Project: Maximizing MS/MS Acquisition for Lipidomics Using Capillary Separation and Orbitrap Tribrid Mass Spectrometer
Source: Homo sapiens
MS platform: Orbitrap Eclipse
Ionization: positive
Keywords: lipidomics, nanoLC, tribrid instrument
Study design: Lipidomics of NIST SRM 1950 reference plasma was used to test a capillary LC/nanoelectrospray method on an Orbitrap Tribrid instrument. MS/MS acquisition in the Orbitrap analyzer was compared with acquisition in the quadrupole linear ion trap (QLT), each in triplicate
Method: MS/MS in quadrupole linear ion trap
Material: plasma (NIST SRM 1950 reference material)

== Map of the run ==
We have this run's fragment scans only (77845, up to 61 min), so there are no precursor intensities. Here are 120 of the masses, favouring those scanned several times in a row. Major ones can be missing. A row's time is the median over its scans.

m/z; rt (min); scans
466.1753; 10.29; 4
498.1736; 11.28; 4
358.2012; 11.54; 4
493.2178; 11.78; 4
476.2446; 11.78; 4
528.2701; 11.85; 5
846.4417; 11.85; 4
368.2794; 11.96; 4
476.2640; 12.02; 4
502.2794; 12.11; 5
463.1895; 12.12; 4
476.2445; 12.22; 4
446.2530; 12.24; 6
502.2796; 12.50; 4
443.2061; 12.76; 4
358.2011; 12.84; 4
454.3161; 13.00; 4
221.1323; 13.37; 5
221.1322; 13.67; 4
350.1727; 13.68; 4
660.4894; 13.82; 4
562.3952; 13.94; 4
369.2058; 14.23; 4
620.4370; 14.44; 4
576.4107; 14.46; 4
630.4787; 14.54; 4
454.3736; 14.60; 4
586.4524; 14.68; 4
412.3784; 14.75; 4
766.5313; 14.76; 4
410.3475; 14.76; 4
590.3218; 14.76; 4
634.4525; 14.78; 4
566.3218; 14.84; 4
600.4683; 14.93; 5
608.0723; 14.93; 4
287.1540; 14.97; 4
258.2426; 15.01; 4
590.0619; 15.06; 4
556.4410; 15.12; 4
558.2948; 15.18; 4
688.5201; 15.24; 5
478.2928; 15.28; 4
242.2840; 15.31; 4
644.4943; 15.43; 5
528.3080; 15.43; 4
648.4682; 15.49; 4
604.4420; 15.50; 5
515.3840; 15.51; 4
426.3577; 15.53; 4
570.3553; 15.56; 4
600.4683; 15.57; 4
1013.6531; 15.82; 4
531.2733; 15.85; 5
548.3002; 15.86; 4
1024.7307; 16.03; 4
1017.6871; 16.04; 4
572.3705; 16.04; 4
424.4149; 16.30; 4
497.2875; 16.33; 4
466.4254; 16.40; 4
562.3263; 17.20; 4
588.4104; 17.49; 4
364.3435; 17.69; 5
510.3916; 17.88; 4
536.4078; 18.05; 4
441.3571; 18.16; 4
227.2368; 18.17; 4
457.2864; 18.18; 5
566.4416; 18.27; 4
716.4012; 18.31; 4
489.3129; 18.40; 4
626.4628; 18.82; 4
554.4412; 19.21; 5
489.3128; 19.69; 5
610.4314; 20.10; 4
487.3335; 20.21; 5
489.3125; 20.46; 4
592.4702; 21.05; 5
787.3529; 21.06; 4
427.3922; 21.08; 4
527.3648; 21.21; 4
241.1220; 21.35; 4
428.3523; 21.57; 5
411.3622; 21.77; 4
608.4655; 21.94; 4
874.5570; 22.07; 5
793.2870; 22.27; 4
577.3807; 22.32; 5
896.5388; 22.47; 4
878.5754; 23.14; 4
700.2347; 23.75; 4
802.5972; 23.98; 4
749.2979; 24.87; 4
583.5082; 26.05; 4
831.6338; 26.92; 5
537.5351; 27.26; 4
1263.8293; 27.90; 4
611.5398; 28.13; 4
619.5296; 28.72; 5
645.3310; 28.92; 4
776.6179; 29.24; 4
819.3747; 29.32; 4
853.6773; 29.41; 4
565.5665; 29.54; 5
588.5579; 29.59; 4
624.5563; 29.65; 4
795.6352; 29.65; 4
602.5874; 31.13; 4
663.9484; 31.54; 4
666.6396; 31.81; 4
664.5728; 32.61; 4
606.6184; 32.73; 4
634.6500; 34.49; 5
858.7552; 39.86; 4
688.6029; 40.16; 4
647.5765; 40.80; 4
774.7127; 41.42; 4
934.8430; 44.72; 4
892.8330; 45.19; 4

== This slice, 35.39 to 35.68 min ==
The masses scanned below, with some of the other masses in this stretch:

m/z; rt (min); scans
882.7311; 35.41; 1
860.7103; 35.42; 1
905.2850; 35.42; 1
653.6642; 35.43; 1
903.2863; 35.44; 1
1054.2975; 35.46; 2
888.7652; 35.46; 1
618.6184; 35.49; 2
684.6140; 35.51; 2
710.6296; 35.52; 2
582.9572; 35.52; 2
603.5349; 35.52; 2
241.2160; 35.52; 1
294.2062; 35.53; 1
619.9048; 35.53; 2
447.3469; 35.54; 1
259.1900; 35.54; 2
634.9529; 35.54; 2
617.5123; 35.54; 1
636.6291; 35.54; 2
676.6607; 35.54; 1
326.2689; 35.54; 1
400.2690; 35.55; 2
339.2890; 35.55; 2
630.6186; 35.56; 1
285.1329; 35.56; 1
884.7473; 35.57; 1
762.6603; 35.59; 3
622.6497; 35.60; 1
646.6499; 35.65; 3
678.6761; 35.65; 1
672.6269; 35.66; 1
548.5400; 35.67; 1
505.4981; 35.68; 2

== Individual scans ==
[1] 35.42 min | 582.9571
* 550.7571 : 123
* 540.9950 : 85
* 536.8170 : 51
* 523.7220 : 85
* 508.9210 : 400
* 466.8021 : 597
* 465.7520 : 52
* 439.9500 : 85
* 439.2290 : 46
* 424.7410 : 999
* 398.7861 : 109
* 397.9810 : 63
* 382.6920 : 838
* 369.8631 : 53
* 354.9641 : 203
Reads as inorganic or metal-containing ion. Confidence 0.65.

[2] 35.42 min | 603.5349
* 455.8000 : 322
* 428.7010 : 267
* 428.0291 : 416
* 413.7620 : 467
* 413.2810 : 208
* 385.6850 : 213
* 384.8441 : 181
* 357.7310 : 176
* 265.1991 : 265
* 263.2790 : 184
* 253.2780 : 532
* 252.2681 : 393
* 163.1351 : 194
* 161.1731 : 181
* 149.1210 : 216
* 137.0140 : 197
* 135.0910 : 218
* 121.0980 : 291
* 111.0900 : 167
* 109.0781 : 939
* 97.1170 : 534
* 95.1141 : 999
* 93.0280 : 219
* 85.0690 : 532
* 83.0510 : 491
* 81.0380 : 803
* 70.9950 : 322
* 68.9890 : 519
Ion formula probably C39H71O4+.

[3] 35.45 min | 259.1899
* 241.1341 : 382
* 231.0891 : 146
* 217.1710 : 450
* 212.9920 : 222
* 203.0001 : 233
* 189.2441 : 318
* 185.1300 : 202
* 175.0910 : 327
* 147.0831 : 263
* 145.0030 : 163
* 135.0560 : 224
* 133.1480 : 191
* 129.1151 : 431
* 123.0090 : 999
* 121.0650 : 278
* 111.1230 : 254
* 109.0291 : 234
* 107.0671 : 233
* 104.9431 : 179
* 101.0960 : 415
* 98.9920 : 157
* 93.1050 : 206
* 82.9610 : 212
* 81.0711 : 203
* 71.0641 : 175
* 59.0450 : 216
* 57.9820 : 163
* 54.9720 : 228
No confident match or formula.

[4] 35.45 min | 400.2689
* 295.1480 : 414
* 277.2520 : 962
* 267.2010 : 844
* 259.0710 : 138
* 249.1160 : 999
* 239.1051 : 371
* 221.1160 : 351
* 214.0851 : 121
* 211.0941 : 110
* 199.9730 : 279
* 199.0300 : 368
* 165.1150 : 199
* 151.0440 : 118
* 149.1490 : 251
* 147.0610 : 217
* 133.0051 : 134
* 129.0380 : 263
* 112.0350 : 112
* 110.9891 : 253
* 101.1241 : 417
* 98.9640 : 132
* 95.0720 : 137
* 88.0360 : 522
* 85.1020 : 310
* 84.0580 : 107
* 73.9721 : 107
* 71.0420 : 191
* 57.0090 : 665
Ion formula probably C21H38NO6+. Much of the strong signal is not assigned to this ion.

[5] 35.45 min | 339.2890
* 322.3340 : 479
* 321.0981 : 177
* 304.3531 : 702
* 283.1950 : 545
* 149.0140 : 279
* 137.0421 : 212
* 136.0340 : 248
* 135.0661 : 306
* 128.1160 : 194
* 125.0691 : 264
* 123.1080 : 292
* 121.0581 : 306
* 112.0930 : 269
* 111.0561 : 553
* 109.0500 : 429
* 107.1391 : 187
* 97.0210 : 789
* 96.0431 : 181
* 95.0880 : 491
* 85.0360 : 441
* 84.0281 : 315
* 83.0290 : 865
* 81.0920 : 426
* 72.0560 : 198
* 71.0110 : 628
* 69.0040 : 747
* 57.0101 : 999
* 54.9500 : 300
No annotation.

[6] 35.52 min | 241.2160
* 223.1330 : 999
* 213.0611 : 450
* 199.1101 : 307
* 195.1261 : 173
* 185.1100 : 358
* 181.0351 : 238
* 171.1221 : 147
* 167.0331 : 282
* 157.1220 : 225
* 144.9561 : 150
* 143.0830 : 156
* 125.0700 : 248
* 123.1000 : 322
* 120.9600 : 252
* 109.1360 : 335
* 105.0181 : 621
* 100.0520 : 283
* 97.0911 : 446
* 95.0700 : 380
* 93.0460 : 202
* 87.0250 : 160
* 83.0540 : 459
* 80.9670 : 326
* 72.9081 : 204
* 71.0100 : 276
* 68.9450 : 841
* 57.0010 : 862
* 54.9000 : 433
No confident match or formula.

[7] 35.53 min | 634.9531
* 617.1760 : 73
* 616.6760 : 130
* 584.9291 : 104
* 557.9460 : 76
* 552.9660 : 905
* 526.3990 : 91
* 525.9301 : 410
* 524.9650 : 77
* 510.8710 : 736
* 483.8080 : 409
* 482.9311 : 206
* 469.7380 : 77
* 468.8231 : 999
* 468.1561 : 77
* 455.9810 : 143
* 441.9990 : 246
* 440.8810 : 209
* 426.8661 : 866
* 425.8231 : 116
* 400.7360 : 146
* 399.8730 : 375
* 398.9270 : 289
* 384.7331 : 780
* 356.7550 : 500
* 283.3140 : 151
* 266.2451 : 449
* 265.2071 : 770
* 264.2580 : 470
Reads as inorganic or metal-containing ion. Confidence 0.65.

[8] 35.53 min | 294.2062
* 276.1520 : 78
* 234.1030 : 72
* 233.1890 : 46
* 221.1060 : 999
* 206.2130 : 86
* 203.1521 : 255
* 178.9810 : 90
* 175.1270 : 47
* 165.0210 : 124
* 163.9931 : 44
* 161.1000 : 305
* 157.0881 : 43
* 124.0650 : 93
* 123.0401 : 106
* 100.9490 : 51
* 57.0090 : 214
Ion formula probably C17H28NO3+.

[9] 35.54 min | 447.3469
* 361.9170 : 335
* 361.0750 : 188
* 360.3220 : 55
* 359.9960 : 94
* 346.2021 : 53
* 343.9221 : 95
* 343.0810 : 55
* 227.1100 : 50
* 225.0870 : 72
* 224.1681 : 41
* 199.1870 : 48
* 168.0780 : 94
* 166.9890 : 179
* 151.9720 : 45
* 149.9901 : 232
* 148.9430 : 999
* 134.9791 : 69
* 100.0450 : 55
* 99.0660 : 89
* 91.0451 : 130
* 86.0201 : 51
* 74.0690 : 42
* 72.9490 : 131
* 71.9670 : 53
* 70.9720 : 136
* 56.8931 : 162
Ion formula probably C28H47O4+. Much of the strong signal is not assigned to this ion.

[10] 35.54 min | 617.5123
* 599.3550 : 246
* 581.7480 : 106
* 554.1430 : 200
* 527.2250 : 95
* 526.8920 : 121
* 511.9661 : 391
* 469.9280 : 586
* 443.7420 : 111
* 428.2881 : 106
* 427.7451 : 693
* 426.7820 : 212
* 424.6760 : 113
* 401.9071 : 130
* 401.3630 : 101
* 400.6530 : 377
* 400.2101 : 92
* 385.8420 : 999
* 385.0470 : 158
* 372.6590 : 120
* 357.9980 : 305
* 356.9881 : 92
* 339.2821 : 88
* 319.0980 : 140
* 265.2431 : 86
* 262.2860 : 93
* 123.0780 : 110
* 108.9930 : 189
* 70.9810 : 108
No confident match or formula.

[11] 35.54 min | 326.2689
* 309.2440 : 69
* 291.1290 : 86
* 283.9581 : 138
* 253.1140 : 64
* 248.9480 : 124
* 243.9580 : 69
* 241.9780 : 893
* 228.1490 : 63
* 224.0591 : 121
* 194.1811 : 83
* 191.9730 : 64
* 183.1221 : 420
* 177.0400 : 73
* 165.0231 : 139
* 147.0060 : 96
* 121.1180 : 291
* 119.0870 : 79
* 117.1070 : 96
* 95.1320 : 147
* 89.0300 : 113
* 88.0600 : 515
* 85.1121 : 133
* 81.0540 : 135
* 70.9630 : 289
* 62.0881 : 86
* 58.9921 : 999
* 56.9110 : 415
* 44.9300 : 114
Ion formula probably C19H36NO3+. Much of the strong signal is not assigned to this ion.

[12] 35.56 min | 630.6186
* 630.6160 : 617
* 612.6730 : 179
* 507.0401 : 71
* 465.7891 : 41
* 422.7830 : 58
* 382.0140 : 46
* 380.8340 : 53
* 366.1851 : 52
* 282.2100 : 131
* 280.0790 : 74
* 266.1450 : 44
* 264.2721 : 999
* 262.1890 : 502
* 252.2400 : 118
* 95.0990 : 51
Ion formula probably C42H80NO2+. Much of the strong signal is not assigned to this ion.

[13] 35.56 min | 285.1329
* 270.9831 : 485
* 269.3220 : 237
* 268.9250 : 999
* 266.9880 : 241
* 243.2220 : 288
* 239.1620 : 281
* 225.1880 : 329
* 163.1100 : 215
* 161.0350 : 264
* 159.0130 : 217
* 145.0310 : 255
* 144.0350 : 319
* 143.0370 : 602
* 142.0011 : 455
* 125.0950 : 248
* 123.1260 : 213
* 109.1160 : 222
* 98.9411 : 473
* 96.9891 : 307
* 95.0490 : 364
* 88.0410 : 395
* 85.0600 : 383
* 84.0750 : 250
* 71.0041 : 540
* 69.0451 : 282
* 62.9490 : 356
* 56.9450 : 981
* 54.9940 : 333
Unassigned.

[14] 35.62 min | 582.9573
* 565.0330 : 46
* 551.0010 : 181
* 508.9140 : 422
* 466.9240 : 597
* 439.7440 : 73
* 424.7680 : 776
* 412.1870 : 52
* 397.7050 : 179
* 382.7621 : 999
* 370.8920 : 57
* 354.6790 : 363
Reads as inorganic or metal-containing ion. Confidence 0.65.

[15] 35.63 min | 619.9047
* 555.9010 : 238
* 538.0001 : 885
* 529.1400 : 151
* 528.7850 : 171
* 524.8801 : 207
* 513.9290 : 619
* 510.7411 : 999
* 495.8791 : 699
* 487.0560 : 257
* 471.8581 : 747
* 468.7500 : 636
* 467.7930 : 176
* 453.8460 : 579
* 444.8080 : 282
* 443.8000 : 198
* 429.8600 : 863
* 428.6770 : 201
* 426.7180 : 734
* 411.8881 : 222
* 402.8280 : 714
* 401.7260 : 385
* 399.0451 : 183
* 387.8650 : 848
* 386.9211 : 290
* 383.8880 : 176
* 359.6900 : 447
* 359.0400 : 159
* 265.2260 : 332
Reads as inorganic or metal-containing ion. Confidence 0.65.

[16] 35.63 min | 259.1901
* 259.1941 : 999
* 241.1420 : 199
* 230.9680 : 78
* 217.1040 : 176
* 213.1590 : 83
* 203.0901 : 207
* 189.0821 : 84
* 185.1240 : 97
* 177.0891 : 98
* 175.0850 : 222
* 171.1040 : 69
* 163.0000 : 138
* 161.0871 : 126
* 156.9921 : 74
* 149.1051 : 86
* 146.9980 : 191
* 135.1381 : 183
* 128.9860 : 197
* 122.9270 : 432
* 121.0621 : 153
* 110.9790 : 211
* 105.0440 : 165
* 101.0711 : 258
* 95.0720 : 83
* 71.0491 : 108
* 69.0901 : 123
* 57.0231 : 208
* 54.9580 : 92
Not annotated.

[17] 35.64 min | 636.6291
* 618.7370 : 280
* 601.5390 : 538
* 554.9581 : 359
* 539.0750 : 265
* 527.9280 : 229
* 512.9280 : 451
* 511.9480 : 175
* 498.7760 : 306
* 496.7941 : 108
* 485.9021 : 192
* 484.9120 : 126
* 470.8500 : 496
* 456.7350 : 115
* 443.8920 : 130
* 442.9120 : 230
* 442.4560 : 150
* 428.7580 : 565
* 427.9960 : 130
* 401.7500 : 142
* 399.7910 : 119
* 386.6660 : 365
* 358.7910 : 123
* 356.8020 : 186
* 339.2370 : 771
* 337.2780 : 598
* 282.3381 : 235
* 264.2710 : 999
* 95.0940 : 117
Ion formula probably C41H82NO3+. Much of the strong signal is not assigned to this ion.

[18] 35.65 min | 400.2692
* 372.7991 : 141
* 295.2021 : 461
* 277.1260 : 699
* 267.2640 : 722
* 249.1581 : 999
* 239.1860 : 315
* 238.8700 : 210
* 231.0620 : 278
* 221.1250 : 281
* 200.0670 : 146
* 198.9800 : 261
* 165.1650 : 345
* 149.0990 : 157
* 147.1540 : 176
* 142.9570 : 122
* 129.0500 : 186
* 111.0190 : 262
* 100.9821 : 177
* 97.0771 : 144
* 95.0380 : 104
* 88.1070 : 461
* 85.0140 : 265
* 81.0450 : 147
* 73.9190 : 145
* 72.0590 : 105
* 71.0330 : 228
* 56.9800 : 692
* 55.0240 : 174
Ion formula probably C21H38NO6+. Much of the strong signal is not assigned to this ion.

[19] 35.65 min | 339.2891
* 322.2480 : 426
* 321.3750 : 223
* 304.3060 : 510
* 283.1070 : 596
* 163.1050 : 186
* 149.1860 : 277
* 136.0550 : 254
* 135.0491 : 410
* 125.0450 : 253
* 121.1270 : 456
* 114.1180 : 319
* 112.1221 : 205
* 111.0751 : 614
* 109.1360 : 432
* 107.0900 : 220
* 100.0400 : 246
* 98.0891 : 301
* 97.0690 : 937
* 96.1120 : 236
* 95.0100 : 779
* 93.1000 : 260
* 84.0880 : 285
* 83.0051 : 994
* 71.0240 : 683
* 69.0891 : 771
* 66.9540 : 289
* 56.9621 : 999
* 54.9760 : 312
Unknown.

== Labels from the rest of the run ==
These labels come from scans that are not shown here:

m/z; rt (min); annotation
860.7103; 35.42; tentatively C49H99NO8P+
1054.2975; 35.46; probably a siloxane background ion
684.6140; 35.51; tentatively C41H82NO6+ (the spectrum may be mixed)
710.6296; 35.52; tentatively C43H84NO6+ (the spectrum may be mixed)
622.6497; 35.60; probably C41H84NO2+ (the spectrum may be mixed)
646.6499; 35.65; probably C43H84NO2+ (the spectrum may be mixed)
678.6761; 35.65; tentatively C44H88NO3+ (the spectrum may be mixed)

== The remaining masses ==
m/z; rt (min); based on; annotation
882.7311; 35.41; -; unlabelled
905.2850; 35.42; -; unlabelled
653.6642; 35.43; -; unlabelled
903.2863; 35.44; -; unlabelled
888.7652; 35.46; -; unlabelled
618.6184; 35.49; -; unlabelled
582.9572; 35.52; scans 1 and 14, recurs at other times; probably an inorganic or metal-containing ion (perhaps background, or a peak's tail)
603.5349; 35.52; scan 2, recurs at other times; tentatively C39H71O4+ (perhaps background, or a peak's tail)
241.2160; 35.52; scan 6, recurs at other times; unlabelled (perhaps background, or a peak's tail)
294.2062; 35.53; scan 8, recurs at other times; tentatively C17H28NO3+ (perhaps background, or a peak's tail)
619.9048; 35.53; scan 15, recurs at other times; probably an inorganic or metal-containing ion (perhaps background, or a peak's tail)
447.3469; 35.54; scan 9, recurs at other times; tentatively C28H47O4+ (the spectrum may be mixed) (perhaps background, or a peak's tail)
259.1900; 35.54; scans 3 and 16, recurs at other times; unlabelled (perhaps background, or a peak's tail)
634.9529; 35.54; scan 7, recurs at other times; probably an inorganic or metal-containing ion (perhaps background, or a peak's tail)
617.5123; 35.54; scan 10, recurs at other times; unlabelled (perhaps background, or a peak's tail)
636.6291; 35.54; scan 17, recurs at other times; tentatively C41H82NO3+ (the spectrum may be mixed) (perhaps background, or a peak's tail)
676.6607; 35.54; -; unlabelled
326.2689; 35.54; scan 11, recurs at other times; tentatively C19H36NO3+ (the spectrum may be mixed) (perhaps background, or a peak's tail)
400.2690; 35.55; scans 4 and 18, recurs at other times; tentatively C21H38NO6+ (the spectrum may be mixed) (perhaps background, or a peak's tail)
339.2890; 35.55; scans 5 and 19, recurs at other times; unlabelled (perhaps background, or a peak's tail)
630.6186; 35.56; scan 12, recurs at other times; tentatively C42H80NO2+ (the spectrum may be mixed) (perhaps background, or a peak's tail)
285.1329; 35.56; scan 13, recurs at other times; unlabelled (perhaps background, or a peak's tail)
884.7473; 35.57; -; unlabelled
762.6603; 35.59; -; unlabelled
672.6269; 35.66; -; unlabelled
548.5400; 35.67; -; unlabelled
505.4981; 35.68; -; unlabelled